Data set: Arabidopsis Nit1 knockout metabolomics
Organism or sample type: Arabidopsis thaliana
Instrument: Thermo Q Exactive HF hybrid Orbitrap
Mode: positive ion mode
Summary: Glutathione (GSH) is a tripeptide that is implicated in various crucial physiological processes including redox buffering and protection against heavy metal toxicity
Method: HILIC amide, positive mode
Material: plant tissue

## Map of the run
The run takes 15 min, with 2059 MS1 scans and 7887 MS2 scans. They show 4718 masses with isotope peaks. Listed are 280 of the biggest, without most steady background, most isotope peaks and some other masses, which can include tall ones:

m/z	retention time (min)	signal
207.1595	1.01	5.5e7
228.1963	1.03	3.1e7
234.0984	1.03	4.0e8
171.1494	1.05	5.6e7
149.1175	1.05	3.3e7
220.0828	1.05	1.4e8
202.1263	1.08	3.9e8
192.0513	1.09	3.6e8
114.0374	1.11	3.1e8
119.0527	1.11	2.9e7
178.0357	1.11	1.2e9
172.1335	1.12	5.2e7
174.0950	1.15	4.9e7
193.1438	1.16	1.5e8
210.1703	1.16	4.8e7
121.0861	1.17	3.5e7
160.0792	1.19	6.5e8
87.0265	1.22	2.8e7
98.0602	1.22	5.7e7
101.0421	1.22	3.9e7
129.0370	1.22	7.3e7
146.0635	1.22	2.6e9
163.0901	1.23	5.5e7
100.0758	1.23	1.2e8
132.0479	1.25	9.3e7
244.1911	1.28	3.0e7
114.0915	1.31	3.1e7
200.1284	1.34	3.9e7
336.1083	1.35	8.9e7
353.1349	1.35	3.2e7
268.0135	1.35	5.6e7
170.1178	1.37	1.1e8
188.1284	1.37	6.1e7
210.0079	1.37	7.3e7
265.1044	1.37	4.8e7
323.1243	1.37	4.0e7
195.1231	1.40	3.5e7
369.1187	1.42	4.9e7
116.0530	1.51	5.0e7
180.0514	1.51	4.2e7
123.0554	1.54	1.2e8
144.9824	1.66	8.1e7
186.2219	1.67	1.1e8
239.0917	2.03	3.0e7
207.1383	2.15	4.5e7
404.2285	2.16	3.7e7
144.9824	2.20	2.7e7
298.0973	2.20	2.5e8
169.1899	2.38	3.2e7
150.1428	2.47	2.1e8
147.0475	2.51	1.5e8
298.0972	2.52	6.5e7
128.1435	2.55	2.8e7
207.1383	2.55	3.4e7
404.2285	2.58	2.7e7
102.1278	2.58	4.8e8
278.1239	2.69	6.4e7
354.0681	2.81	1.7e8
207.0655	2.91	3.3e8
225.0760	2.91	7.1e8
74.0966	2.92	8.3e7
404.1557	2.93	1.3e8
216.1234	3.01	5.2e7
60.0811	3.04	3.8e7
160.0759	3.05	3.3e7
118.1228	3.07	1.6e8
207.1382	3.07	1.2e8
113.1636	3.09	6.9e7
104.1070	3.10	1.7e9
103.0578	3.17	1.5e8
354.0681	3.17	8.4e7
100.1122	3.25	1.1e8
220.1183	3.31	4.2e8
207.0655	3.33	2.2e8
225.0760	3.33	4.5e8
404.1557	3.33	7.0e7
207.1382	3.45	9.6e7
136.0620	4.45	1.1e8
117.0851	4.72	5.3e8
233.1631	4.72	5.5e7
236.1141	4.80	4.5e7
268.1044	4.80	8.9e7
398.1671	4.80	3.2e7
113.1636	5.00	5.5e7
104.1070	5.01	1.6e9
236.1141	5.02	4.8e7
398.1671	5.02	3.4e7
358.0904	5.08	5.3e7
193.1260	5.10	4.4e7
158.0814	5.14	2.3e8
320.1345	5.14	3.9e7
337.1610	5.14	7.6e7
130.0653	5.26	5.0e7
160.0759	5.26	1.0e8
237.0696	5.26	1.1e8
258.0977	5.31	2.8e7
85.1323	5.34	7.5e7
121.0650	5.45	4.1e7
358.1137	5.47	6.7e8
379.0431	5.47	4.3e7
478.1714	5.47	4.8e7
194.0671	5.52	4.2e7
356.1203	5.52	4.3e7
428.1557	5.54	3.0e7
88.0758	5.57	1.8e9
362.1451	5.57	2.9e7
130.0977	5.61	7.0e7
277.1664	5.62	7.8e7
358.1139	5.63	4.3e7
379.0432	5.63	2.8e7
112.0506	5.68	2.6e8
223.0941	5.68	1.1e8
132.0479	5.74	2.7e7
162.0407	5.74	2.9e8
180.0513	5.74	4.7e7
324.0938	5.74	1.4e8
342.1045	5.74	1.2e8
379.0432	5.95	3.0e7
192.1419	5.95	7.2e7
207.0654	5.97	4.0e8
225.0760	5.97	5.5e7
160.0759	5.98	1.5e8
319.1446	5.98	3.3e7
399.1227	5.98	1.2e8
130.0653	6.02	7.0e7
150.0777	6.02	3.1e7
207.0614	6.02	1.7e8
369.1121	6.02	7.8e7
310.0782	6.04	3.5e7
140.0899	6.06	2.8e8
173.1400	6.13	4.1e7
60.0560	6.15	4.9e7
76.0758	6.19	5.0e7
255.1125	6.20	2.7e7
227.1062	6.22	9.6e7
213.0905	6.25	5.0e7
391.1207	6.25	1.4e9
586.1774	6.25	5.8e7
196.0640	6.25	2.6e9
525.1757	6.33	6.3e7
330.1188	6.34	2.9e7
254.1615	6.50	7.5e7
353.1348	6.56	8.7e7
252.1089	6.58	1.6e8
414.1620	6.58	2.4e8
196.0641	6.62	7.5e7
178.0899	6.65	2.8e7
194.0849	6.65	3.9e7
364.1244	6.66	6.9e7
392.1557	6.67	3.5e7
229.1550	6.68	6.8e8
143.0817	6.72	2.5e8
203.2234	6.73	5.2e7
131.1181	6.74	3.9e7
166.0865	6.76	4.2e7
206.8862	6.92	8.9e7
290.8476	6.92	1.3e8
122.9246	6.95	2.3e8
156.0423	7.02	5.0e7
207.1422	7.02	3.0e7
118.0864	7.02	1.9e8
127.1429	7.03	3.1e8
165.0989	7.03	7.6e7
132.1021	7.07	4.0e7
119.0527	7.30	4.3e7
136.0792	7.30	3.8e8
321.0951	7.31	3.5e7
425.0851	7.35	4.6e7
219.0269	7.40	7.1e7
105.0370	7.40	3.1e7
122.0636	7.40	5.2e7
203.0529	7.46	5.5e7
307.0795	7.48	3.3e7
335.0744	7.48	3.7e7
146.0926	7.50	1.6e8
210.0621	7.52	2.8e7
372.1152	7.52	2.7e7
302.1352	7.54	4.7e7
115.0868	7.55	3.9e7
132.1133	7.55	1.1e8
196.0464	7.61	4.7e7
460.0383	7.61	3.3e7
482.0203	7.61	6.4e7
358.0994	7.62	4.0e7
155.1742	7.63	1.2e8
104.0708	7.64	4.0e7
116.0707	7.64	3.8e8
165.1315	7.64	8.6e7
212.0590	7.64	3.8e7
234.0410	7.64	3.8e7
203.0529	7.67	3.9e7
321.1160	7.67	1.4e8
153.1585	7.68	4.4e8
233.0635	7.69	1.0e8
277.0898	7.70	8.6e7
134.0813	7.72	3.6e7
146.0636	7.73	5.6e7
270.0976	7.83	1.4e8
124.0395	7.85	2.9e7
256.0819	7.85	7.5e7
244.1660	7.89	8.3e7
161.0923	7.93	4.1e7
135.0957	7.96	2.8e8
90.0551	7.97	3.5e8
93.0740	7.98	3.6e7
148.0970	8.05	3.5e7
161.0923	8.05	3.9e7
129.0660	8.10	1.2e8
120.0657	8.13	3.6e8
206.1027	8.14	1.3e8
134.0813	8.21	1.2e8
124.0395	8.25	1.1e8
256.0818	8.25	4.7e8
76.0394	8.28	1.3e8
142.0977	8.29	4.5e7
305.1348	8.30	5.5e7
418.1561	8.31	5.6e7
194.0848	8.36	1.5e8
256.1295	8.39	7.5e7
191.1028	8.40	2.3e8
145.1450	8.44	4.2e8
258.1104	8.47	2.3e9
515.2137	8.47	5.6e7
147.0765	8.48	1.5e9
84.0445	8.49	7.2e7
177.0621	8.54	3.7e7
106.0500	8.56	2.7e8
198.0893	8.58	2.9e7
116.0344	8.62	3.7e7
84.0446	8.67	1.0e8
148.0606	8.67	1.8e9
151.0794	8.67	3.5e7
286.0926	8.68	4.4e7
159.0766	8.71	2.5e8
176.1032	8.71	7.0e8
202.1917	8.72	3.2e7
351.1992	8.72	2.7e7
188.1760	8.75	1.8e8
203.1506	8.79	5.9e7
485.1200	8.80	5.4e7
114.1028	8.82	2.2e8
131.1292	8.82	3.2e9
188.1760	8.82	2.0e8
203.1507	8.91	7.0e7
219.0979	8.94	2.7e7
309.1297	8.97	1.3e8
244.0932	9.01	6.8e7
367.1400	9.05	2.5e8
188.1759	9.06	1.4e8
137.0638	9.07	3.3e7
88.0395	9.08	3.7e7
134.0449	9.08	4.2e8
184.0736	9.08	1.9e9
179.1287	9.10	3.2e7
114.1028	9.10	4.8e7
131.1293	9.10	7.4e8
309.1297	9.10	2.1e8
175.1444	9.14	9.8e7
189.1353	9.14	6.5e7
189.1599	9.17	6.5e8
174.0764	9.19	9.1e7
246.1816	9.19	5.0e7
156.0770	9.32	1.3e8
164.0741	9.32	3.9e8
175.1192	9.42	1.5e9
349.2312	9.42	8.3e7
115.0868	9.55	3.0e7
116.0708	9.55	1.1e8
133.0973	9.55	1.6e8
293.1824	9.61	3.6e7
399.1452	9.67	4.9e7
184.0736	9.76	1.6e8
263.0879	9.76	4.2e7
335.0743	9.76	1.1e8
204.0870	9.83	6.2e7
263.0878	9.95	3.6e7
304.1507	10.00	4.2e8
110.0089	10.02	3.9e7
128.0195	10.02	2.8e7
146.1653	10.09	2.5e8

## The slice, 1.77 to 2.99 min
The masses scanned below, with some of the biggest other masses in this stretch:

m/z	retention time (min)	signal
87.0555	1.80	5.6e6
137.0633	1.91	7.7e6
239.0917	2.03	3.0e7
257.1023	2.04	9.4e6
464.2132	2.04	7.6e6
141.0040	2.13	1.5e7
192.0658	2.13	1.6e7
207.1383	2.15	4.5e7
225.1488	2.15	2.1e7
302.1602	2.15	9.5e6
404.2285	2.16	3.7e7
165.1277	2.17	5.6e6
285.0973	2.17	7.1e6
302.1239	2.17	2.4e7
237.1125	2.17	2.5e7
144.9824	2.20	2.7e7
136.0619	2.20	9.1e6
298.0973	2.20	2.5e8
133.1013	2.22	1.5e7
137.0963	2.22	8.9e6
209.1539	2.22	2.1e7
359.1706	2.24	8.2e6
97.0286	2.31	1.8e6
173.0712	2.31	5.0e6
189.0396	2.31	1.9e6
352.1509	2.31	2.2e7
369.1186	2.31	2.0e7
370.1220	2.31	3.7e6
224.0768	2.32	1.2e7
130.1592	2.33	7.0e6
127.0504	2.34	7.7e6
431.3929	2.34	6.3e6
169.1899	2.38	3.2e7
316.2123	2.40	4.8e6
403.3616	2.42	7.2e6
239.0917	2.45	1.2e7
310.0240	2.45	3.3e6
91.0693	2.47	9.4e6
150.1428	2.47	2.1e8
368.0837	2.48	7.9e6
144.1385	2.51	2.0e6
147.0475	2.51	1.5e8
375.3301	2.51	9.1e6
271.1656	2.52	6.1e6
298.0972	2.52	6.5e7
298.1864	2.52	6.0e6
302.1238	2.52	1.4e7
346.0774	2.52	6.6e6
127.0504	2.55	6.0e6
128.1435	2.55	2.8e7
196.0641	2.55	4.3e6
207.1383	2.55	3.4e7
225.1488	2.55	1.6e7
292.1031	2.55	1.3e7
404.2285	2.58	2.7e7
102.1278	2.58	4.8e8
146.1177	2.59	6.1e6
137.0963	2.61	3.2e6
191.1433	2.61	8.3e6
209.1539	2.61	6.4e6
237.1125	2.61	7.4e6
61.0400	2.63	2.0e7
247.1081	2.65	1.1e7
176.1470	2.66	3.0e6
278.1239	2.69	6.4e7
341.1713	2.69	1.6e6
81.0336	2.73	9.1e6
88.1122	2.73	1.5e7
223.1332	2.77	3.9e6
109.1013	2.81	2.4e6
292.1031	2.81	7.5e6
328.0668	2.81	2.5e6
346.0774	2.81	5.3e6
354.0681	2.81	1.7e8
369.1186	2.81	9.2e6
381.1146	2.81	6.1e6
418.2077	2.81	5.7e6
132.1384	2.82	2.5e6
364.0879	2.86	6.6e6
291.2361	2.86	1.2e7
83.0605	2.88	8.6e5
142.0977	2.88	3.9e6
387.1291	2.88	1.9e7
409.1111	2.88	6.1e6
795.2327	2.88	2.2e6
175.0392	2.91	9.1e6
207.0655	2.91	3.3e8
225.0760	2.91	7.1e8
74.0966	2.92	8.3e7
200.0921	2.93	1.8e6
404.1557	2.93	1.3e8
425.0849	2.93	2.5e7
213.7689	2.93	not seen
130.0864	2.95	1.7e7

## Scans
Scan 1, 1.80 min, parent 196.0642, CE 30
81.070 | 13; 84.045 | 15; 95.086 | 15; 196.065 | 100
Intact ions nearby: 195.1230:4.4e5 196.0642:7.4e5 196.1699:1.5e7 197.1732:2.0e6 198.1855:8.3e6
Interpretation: Likely MES, O=S(=O)(O)CCN1CCOCC1 (C6H13NO4S, [M+H]+). This scan alone may not settle the call. (p = 0.88) The spectrum may be mixed.
Peaks: 81.070 = C6H9+; 84.045 = C4H6NO+; 196.065 = C6H14NO4S+ (precursor)
Ranked candidates for C6H13NO4S [M+H]+: MES, O=S(=O)(O)CCN1CCOCC1 (88%); something else (12%)

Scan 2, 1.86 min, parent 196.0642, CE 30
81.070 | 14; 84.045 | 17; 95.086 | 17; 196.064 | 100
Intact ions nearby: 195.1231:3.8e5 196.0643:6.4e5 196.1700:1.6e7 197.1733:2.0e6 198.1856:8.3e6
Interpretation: Likely MES, O=S(=O)(O)CCN1CCOCC1 (C6H13NO4S, [M+H]+). This scan alone may not settle the call. (p = 0.88) The spectrum may be mixed.
Peaks: 81.070 = C6H9+; 84.045 = C4H6NO+; 196.064 = C6H14NO4S+ (precursor)
Ranked candidates for C6H13NO4S [M+H]+: MES, O=S(=O)(O)CCN1CCOCC1 (88%); something else (12%)

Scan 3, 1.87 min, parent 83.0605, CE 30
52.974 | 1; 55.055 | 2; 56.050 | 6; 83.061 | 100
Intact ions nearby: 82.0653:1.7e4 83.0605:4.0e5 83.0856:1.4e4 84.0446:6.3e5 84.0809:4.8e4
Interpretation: Ion C4H7N2+, likely [M+H]+ of C4H6N2; structure open. (p = 0.90).
Peaks: 56.050 = C3H6N+ loss of HCN; 83.061 = C4H7N2+ (precursor)
Ranked candidates for C4H6N2 [M+H]+: Fomepizole, Cc1cn[nH]c1 (18%); 2-Methylimidazole, Cc1ncc[nH]1 (5%); 1-Methylimidazole, Cn1ccnc1 (5%); something else (72%)

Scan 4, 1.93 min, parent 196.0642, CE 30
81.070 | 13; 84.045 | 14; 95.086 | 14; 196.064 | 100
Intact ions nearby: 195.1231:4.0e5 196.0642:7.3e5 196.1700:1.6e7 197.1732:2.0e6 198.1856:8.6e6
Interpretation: Tentative composition C6H14NO4S+. This scan alone may not settle the call. (p = 0.87) The spectrum may be mixed.
Peaks: 81.070 = C6H9+; 84.045 = C4H6NO+; 196.064 = C6H14NO4S+ (precursor)

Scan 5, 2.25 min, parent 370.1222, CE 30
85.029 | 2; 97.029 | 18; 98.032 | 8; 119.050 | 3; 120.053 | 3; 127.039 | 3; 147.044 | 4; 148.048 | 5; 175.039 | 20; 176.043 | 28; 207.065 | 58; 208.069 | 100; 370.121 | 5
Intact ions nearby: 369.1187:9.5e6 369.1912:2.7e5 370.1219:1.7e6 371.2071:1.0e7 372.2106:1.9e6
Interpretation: The ion is C17H21O9+. What was isolated is the M+1 isotope of that ion.

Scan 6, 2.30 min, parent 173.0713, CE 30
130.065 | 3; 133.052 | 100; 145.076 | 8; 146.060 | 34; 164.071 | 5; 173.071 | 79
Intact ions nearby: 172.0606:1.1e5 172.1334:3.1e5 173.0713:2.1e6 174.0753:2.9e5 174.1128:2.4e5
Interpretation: The ion is C10H9N2O+. (p = 1.00). Class: Indoles and derivatives.
Peaks: 133.052 = C8H7NO+•; 145.076 = C9H9N2+ loss of CO; 146.060 = C9H8NO+ loss of HCN; 173.071 = C10H9N2O+ (precursor)

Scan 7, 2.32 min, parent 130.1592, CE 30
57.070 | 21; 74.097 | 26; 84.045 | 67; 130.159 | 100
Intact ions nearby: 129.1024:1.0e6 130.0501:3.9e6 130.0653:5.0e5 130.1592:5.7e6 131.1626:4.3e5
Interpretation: The ion is C8H20N+.

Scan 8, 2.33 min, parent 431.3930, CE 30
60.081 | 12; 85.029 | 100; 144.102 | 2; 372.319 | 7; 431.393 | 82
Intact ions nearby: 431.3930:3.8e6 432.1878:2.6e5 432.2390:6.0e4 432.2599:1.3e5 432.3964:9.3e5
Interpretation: The ion is C25H52NO4+. What was isolated is the M+1 isotope of that ion. (p = 0.95)

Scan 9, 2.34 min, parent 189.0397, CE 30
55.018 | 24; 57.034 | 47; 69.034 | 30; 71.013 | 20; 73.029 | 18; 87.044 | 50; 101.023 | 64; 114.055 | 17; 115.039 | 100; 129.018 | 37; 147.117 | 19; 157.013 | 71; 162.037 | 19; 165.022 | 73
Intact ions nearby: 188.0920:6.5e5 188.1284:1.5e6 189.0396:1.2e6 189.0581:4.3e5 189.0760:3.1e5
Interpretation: The ion is C7H9O6+. (p = 0.99).
Peaks: 55.018 = C3H3O+ loss of C4H6O5; 57.034 = C3H5O+ loss of C4H4O5; 69.034 = C4H5O+ loss of C3H4O5; 71.013 = C3H3O2+ loss of C4H6O4; 73.029 = C3H5O2+ loss of C4H4O4; 87.044 = C4H7O2+ loss of C3H2O4; 101.023 = C4H5O3+ loss of C3H4O3; 115.039 = C5H7O3+ loss of C2H2O3; 129.018 = C5H5O4+ loss of C2H4O2; 157.013 = C6H5O5+ loss of CH4O

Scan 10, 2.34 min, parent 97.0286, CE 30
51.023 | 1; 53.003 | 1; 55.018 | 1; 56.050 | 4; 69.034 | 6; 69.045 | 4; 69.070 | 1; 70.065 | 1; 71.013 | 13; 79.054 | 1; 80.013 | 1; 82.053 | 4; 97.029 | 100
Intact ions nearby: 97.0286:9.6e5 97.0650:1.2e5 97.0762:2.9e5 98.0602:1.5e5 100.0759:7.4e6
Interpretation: Ion C5H5O2+, likely [M+H]+ of C5H4O2; structure open. (p = 0.86).
Peaks: 51.023 = C4H3+ loss of CH2O2; 53.003 = C3HO+ loss of C2H4O; 55.018 = C3H3O+ loss of C2H2O; 69.034 = C4H5O+ loss of CO; 71.013 = C3H3O2+ loss of C2H2; 97.029 = C5H5O2+ (precursor)
Ranked candidates for C5H4O2 [M+H]+: 4-Pyrone, O=c1ccocc1 (44%); C#CC(=O)C=CO (in silico) (5%); C=COC#CC=O (in silico) (3%); something else (48%)

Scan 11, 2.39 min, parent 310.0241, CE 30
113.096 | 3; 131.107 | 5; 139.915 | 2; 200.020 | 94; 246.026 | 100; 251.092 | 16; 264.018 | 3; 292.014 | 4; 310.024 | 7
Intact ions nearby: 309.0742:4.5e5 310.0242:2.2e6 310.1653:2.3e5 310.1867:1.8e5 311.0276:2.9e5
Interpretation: Ion C10H16NO4S3+, likely [M+H]+ of C10H15NO4S3; structure open. (p = 0.91).
Peaks: 131.107 = C7H15O2+ loss of C3HNO2S3; 200.020 = C8H10NOS2+ loss of C2H6O3S; 246.026 = C9H12NO3S2+ loss of CH4OS; 292.014 = C10H14NO3S3+ loss of H2O; 310.024 = C10H16NO4S3+ (precursor)

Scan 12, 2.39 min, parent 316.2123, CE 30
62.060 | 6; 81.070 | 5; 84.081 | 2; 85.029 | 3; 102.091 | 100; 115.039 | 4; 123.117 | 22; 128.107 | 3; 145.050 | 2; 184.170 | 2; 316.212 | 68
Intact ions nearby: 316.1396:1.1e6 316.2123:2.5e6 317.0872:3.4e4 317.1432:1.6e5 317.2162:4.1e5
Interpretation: Ion C16H30NO5+, likely [M+H]+ of C16H29NO5; structure open. (p = 0.90). Class: Fatty Acyls.
Peaks: 62.060 = C2H8NO+; 81.070 = C6H9+; 102.091 = C5H12NO+; 123.117 = C9H15+ loss of C7H15NO5; 316.212 = C16H30NO5+ (precursor)
Ranked candidates for C16H29NO5 [M+H]+: COC(=O)CCC(=O)OCCN1C(C)(C)CC(O)CC1(C)C (11%); CC1(C)CC(OC(=O)CCCC(=O)O)CC(C)(C)N1CCO (in silico) (3%); COC(=O)CCC(=O)OC1CC(C)(C)N(CCO)C(C)(C)C1 (in silico) (3%); something else (83%)

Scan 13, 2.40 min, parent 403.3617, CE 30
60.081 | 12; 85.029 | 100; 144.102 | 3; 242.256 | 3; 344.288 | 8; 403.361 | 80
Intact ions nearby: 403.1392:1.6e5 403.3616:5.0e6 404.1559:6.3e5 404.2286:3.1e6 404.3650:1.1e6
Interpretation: Fragments with one fitting formula: 85.029 C4H5O2+, 60.081 C3H10N+. Often a marker: 85.029 (the acylcarnitine marker); isomers are possible.

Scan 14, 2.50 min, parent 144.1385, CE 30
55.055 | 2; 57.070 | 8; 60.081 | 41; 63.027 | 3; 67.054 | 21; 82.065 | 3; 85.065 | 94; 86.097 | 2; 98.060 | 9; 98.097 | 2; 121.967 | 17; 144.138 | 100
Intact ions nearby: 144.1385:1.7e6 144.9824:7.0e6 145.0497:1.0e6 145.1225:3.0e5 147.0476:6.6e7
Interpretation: The ion is C8H18NO+. (p = 1.00).
Peaks: 57.070 = C4H9+ loss of C4H9NO; 60.081 = C3H10N+ loss of C5H8O; 67.054 = C5H7+; 85.065 = C5H9O+ loss of C3H9N; 144.138 = C8H18NO+ (precursor)
Ranked candidates for C8H18NO [M]+: trimethyl(5-oxopentyl)azanium, C[N+](C)(C)CCCCC=O (10%); N,N,N-trimethyl-N-(4-oxopentyl)ammonium, CC(=O)CCC[N+](C)(C)C (6%); CC(CC=O)C[N+](C)(C)C (in silico) (3%); something else (81%)

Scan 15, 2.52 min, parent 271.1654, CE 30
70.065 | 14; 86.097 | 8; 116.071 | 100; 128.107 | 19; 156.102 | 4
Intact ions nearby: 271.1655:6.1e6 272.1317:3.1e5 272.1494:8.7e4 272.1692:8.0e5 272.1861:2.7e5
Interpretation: Ion C13H23N2O4+, likely [M+H]+ of C13H22N2O4; structure open. (p = 1.00).
Peaks: 70.065 = C4H8N+; 86.097 = C5H12N+ loss of C8H11NO4; 116.071 = C5H10NO2+ loss of C8H13NO2; 128.107 = C7H14NO+ loss of C6H9NO3; 156.102 = C8H14NO2+ loss of C5H9NO2
Ranked candidates for C13H22N2O4 [M+H]+: CC(=O)NC(CC(C)C)C(=O)N1CCCC1C(=O)O (10%); CCC(C)C(NC(C)=O)C(=O)N1CCCC1C(=O)O (in silico) (7%); something else (83%)

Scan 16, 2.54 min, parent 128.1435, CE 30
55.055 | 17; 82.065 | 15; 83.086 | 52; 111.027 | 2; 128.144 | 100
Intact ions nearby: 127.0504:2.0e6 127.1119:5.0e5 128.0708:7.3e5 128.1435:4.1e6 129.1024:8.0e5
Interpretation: The ion is C8H18N+. (p = 1.00).
Peaks: 55.055 = C4H7+ loss of C4H11N; 83.086 = C6H11+ loss of C2H7N; 128.144 = C8H18N+ (precursor)

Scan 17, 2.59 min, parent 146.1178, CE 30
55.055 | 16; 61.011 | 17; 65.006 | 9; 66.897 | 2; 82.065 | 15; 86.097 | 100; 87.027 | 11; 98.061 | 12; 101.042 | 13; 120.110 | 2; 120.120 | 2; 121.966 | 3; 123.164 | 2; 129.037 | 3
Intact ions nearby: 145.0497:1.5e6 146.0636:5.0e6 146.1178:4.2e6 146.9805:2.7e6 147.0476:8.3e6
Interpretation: The ion is C7H16NO2+. (p = 1.00). Class: Carboxylic acids and derivatives.
Peaks: 55.055 = C4H7+ loss of C3H9NO2; 82.065 = C5H8N+; 86.097 = C5H12N+ loss of C2H4O2; 98.061 = C5H8NO+

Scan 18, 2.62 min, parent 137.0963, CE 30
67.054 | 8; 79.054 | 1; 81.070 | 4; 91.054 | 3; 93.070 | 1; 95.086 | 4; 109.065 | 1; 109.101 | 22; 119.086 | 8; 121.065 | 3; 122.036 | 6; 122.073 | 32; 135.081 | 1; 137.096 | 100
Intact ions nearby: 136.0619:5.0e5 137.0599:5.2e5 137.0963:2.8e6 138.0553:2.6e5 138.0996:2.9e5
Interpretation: The ion is C9H13O+. (p = 1.00).
Peaks: 67.054 = C5H7+ loss of C4H6O; 81.070 = C6H9+ loss of C3H4O; 91.054 = C7H7+ loss of C2H6O; 95.086 = C7H11+ loss of C2H2O; 109.101 = C8H13+ loss of CO; 119.086 = C9H11+ loss of H2O; 121.065 = C8H9O+ loss of CH4; 122.073 = C8H10O+•; 137.096 = C9H13O+ (precursor)

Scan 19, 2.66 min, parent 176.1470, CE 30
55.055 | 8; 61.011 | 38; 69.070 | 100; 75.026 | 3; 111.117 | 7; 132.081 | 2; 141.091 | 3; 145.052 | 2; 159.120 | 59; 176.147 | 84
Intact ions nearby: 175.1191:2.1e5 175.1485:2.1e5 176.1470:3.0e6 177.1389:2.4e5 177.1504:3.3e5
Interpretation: The ion is C9H22NS+. (p = 1.00).
Peaks: 55.055 = C4H7+; 61.011 = C2H5S+ loss of C7H17N; 69.070 = C5H9+; 111.117 = C8H15+; 159.120 = C9H19S+ loss of NH3; 176.147 = C9H22NS+ (precursor)

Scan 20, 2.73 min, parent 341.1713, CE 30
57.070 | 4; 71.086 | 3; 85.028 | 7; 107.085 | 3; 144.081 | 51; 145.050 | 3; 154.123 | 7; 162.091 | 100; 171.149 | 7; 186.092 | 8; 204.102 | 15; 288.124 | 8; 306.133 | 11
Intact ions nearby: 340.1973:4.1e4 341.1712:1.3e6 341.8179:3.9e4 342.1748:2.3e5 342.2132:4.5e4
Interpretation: Ion C16H25N2O6+, likely [M+NH4]+ of C16H21NO6; structure open. (p = 0.99).
Peaks: 85.028 = C4H5O2+; 144.081 = C10H10N+ loss of C6H15NO6; 154.123 = C9H16NO+ loss of C7H9NO5; 162.091 = C10H12NO+ loss of C6H13NO5; 171.149 = C9H19N2O+ loss of C7H6O5; 186.092 = C12H12NO+; 204.102 = C12H14NO2+ loss of C4H11NO4; 288.124 = C16H18NO4+ loss of 2 H2O + NH3
Ranked candidates for C16H21NO6 [M+NH4]+: OCCc1cn(C2OC(CO)C(O)C(O)C2O)c2ccccc12 (in silico) (15%); OCC1OC(OCCc2c[nH]c3ccccc23)C(O)C(O)C1O (11%); something else (74%)

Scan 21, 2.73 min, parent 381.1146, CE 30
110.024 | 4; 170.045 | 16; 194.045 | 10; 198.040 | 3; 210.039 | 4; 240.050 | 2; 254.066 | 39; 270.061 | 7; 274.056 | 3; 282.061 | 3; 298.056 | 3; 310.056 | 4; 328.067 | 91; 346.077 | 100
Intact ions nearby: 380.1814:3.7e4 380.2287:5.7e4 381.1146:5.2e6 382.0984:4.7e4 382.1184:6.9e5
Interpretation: Ion C13H21N2O11+, likely [M+NH4]+ of C13H17NO11; structure open. (p = 0.81).
Peaks: 110.024 = C5H4NO2+; 170.045 = C7H8NO4+; 194.045 = C9H8NO4+; 254.066 = C11H12NO6+; 270.061 = C11H12NO7+; 310.056 = C13H12NO8+; 328.067 = C13H14NO9+ loss of 2 H2O + NH3; 346.077 = C13H16NO10+ loss of H2O + NH3

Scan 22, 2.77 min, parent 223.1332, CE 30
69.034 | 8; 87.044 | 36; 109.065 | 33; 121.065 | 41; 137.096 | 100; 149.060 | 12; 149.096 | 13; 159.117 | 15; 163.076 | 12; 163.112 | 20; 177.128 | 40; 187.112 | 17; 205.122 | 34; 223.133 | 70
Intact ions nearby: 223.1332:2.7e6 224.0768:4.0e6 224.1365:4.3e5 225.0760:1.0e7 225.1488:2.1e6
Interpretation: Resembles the [M+H-H2O]+ spectrum of 2-(6-hydroxy-6-methyloctyl)-2H-furan-5-one (CCC(C)(O)CCCCCC1C=CC(=O)O1, m/z 209.1536); the precursor differs by +O -H2. Ion formula C13H19O3+. The formula is firmer than the structure.
Peaks: 69.034 = C4H5O+ loss of C9H14O2; 109.065 = C7H9O+ loss of C6H10O2; 121.065 = C8H9O+ loss of C5H10O2; 137.096 = C9H13O+ loss of C4H6O2; 149.060 = C9H9O2+ loss of C4H10O; 149.096 = C10H13O+ loss of C3H6O2; 163.076 = C10H11O2+ loss of C3H8O; 163.112 = C11H15O+ loss of C2H4O2; 177.128 = C12H17O+ loss of CH2O2; 187.112 = C13H15O+ loss of 2 H2O; 205.122 = C13H17O2+ loss of H2O; 223.133 = C13H19O3+ (precursor)

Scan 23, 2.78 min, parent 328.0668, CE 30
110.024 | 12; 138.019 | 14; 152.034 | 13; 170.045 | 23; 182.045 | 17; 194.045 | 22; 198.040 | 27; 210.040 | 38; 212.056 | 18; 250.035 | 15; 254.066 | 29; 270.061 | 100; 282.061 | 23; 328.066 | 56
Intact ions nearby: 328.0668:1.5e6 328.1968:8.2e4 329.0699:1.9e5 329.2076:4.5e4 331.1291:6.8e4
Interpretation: The ion is C13H14NO9+. (p = 0.98).
Peaks: 110.024 = C5H4NO2+; 138.019 = C6H4NO3+ loss of C7H10O6; 152.034 = C7H6NO3+ loss of C6H8O6; 170.045 = C7H8NO4+ loss of C6H6O5; 182.045 = C8H8NO4+ loss of C5H6O5; 194.045 = C9H8NO4+ loss of C4H6O5; 198.040 = C8H8NO5+ loss of C5H6O4; 210.040 = C9H8NO5+ loss of C4H6O4; 212.056 = C9H10NO5+ loss of C4H4O4; 250.035 = C11H8NO6+ loss of C2H6O3; 254.066 = C11H12NO6+ loss of C2H2O3; 270.061 = C11H12NO7+ loss of C2H2O2; 282.061 = C12H12NO7+ loss of CH2O2; 328.066 = C13H14NO9+ (precursor)

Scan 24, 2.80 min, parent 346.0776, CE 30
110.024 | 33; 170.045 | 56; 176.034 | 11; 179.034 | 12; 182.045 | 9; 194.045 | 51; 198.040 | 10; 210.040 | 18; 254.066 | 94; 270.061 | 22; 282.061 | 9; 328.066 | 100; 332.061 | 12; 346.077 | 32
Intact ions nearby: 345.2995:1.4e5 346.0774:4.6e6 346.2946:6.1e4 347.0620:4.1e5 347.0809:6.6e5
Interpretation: The ion is C13H16NO10+. (p = 0.93).
Peaks: 110.024 = C5H4NO2+; 170.045 = C7H8NO4+ loss of C6H8O6; 176.034 = C9H6NO3+ loss of C4H10O7; 179.034 = C9H7O4+ loss of C4H9NO6; 182.045 = C8H8NO4+ loss of C5H8O6; 194.045 = C9H8NO4+ loss of C4H8O6; 198.040 = C8H8NO5+ loss of C5H8O5; 210.040 = C9H8NO5+ loss of C4H8O5; 254.066 = C11H12NO6+ loss of C2H4O4; 270.061 = C11H12NO7+ loss of C2H4O3; 282.061 = C12H12NO7+ loss of CH2O2 + H2O; 328.066 = C13H14NO9+ loss of H2O; 332.061 = C12H14NO10+ loss of CH2; 346.077 = C13H16NO10+ (precursor)

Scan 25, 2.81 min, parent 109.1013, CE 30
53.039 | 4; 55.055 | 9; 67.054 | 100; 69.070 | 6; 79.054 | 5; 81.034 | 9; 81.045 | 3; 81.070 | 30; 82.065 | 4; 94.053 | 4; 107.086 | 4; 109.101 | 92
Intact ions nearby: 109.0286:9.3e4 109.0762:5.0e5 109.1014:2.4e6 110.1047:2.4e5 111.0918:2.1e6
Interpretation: The ion is C8H13+. (p = 1.00).
Peaks: 53.039 = C4H5+ loss of C4H8; 55.055 = C4H7+ loss of C4H6; 67.054 = C5H7+ loss of C3H6; 69.070 = C5H9+ loss of C3H4; 79.054 = C6H7+ loss of C2H6; 81.070 = C6H9+ loss of C2H4; 109.101 = C8H13+ (precursor)

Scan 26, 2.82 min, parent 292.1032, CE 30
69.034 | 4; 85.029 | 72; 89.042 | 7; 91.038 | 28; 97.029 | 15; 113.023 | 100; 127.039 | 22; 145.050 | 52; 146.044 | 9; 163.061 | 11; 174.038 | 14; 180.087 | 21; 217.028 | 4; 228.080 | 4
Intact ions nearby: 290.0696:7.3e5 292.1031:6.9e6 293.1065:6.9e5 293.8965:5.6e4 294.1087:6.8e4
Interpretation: The ion is C11H18NO8+. (p = 1.00).
Peaks: 85.029 = C4H5O2+; 91.038 = C3H7O3+; 97.029 = C5H5O2+ loss of C6H13NO6; 113.023 = C5H5O3+ loss of C6H13NO5; 127.039 = C6H7O3+ loss of C5H11NO5; 145.050 = C6H9O4+ loss of C5H9NO4; 163.061 = C6H11O5+ loss of C5H7NO3; 180.087 = C6H14NO5+ loss of C5H4O3

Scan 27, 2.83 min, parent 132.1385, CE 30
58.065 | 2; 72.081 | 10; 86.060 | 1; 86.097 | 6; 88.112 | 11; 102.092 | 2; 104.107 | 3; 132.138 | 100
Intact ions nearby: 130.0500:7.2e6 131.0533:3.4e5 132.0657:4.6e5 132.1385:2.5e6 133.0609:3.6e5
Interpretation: The ion is C7H18NO+. (p = 1.00).
Peaks: 58.065 = C3H8N+ loss of C4H10O; 72.081 = C4H10N+ loss of C3H8O; 86.097 = C5H12N+ loss of C2H6O; 88.112 = C5H14N+ loss of C2H4O; 102.092 = C5H12NO+ loss of C2H6; 104.107 = C5H14NO+ loss of C2H4; 132.138 = C7H18NO+ (precursor)

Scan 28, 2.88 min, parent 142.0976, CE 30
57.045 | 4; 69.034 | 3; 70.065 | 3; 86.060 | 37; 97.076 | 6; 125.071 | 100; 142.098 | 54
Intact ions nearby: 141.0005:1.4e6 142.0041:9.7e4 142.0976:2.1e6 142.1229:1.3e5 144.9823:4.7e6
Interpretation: The ion is C6H12N3O+. (p = 1.00).
Peaks: 57.045 = C2H5N2+ loss of C4H7NO; 86.060 = C4H8NO+ loss of C2H4N2; 97.076 = C5H9N2+ loss of CH3NO; 125.071 = C6H9N2O+ loss of NH3; 142.098 = C6H12N3O+ (precursor)

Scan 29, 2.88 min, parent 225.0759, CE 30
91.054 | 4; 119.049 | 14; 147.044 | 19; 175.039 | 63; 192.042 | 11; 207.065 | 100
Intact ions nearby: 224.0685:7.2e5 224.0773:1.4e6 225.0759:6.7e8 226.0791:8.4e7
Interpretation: [M+H]+, C11H12O5, COc1cc(C=CC(=O)O)cc(OC)c1O, Sinapic acid [level 2].
Peaks: 91.054 = C7H7+ benzyl/tropylium; 119.049 = C8H7O+ loss of C3H6O4; 147.044 = C9H7O2+ coumaroyl acylium; 175.039 = C10H7O3+; 192.042 = C10H8O4+•; 207.065 = C11H11O4+ loss of H2O

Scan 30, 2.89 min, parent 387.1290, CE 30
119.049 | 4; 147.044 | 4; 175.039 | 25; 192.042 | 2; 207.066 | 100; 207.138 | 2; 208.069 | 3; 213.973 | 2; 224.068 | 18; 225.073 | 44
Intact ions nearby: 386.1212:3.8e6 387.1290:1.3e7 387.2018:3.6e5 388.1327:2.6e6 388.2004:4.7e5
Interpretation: [M+H]+ of C17H22O10; a weak lead is Sinapoylhexoside, COc1cc(C=CC(=O)OC2OC(CO)C(O)C(O)C2O)cc(OC)c1O or something close to it. (p = 0.68).
Peaks: 175.039 = C10H7O3+; 207.066 = C11H11O4+ loss of C6H12O6; 224.068 = C11H12O5+•
Ranked candidates for C17H22O10 [M+H]+: Sinapoylhexoside, COc1cc(C=CC(=O)OC2OC(CO)C(O)C(O)C2O)cc(OC)c1O (25%); Sinapic acid O-glucoside, COc1cc(C=CC(=O)O)cc(OC)c1OC1OC(CO)C(O)C(O)C1O (5%); something else (70%)

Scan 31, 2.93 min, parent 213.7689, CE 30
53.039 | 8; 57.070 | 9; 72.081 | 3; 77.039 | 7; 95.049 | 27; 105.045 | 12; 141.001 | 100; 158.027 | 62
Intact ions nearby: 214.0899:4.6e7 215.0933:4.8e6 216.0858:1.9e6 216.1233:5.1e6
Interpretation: No annotation.

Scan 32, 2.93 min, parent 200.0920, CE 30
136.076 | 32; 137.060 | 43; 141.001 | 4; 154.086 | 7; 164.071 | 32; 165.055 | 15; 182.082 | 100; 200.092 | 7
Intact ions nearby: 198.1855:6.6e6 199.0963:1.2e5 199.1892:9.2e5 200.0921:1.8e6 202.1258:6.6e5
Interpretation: Ion C9H14NO4+, likely [M+H]+ of C9H13NO4; structure open. (p = 0.88).
Peaks: 136.076 = C8H10NO+ loss of CH2O2 + H2O; 137.060 = C8H9O2+ loss of CH5NO2; 154.086 = C8H12NO2+ loss of CH2O2; 164.071 = C9H10NO2+ loss of 2 H2O; 165.055 = C9H9O3+ loss of H2O + NH3; 182.082 = C9H12NO3+ loss of H2O; 200.092 = C9H14NO4+ (precursor)

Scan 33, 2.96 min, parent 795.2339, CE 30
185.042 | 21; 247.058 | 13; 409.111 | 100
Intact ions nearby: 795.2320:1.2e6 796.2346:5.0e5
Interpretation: Appears at about the same time as scan 30, and the two masses fit one molecule, C17H22O10, as [M+H]+ there and [2M+Na]+ here. So this ion is probably C34H44NaO20+.
Peaks: 185.042 = C6H10NaO5+; 247.058 = C11H12NaO5+; 409.111 = C17H22NaO10+

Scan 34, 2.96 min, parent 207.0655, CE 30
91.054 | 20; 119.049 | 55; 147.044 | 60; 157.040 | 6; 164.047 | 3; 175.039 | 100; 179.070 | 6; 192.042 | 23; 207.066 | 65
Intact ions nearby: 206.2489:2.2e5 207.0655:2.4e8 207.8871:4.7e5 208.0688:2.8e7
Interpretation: Elutes with scan 29, and the two masses fit one molecule, C11H12O5, as [M+H]+ there and [M+H-H2O]+ here. The ion is then C11H11O4+.
Peaks: 91.054 = C7H7+ loss of C4H4O4; 119.049 = C8H7O+ loss of C3H4O3; 147.044 = C9H7O2+ loss of C2H4O2; 175.039 = C10H7O3+ loss of CH4O; 179.070 = C10H11O3+ loss of CO; 192.042 = C10H8O4+•; 207.066 = C11H11O4+ (precursor)

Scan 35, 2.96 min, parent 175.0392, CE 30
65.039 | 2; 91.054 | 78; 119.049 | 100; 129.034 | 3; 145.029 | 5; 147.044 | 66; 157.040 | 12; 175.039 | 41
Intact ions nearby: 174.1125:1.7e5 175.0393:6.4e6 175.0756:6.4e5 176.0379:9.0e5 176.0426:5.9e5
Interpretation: Elutes with scan 29, which has this ion among its fragments, so it may be a piece formed before the scan. From this scan alone: The ion is C10H7O3+. May be an in-source fragment. (p = 1.00).
Peaks: 91.054 = C7H7+ loss of C3O3; 119.049 = C8H7O+ loss of C2O2; 145.029 = C9H5O2+ loss of CH2O; 147.044 = C9H7O2+ loss of CO; 175.039 = C10H7O3+ (precursor)

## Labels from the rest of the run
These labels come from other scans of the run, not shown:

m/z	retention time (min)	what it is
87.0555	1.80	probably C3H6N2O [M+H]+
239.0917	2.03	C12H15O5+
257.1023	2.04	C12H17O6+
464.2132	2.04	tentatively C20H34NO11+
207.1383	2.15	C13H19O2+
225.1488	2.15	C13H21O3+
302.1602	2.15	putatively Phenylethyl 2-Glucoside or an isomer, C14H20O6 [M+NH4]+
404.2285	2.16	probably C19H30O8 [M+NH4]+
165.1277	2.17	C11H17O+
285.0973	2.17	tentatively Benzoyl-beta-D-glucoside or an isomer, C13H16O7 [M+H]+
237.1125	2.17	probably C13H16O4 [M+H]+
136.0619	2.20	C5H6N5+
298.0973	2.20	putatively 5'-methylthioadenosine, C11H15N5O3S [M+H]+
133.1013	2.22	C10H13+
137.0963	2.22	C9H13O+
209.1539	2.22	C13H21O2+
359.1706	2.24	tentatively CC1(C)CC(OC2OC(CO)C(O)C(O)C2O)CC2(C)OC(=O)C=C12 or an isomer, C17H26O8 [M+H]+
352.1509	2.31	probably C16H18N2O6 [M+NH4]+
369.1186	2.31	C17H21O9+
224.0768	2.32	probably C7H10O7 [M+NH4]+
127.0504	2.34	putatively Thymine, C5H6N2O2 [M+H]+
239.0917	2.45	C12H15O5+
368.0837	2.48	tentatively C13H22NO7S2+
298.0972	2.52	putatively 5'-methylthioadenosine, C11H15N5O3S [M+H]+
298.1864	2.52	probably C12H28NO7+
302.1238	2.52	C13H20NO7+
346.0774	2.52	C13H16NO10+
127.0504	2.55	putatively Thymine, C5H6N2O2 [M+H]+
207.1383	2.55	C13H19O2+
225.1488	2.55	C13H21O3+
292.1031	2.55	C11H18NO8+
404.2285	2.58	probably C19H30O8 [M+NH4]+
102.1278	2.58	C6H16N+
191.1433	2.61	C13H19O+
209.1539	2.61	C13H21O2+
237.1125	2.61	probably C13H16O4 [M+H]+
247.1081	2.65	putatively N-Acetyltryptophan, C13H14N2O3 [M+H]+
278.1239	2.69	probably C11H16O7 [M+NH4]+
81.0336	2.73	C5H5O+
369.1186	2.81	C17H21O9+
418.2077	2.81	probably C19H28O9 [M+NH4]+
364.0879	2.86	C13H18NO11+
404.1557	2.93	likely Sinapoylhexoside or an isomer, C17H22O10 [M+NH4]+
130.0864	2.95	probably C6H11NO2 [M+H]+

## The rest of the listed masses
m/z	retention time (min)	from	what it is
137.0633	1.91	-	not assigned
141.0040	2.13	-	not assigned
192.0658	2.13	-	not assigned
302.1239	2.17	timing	probably [M+NH4]+ of the molecule that gives 285.0973 (tentatively Benzoyl-beta-D-glucoside or an isomer)
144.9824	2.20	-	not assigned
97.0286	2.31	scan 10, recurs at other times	probably C5H4O2 [M+H]+ (perhaps background, or a peak's tail)
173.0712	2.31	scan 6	C10H9N2O+
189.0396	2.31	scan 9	C7H9O6+
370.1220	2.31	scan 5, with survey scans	probably an isotope peak of 369.1186
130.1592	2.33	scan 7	probably C8H20N+
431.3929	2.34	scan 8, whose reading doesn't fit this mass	not assigned
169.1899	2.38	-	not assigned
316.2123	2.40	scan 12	probably C16H29NO5 [M+H]+
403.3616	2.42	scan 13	not assigned
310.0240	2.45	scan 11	probably C10H15NO4S3 [M+H]+
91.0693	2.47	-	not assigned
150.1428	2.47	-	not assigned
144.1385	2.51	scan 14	C8H18NO+
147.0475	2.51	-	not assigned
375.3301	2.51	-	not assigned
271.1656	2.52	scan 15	probably C13H22N2O4 [M+H]+
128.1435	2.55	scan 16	C8H18N+
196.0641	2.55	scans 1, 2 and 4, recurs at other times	likely MES, C6H13NO4S [M+H]+ (the spectrum may be mixed), usually a lab contaminant (perhaps background, or a peak's tail)
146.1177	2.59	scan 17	C7H16NO2+
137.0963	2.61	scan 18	C9H13O+
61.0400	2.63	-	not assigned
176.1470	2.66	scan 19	C9H22NS+
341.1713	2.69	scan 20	probably C16H21NO6 [M+NH4]+
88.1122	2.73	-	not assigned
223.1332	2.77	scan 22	C13H19O3+
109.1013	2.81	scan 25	C8H13+
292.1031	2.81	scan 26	C11H18NO8+
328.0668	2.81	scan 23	C13H14NO9+
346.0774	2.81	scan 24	C13H16NO10+
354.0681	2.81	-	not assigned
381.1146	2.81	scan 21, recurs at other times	probably C13H17NO11 [M+NH4]+ (perhaps background, or a peak's tail)
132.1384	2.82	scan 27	C7H18NO+
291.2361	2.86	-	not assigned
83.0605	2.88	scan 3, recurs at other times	probably C4H6N2 [M+H]+ (perhaps background, or a peak's tail)
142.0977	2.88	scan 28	C6H12N3O+
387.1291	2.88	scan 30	tentatively Sinapoylhexoside or an isomer, C17H22O10 [M+H]+
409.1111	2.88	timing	probably [M+Na]+ of the molecule that gives 387.1291 (tentatively Sinapoylhexoside or an isomer)
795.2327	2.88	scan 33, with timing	probably [2M+Na]+ of the molecule that gives 387.1291 (tentatively Sinapoylhexoside or an isomer)
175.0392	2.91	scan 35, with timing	C10H7O3+, probably an in-source fragment of the molecule that gives 225.0760 (putatively Sinapic acid)
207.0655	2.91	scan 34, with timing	probably [M+H-H2O]+ of the molecule that gives 225.0760 (putatively Sinapic acid)
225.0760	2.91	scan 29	putatively Sinapic acid, C11H12O5 [M+H]+
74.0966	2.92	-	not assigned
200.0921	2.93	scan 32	probably C9H13NO4 [M+H]+
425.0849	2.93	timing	probably [M+K]+ of the molecule that gives 404.1557 (likely Sinapoylhexoside or an isomer)
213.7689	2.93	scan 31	not assigned

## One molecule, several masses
- At 2.17 min, 2 masses probably come from one molecule, tentatively Benzoyl-beta-D-glucoside or an isomer (C13H16O7): 285.0973 [M+H]+ and 302.1239 [M+NH4]+.
- At 2.88 min, 3 masses probably come from one molecule, tentatively Sinapoylhexoside or an isomer (C17H22O10): 387.1291 [M+H]+, 409.1111 [M+Na]+ and 795.2327 [2M+Na]+.
- At 2.91 min, 3 masses probably come from one molecule, putatively Sinapic acid (C11H12O5): 225.0760 [M+H]+, 207.0655 [M+H-H2O]+ and 175.0392 fragment.
- At 2.93 min, 2 masses probably come from one molecule, likely Sinapoylhexoside or an isomer (C17H22O10): 404.1557 [M+NH4]+ and 425.0849 [M+K]+.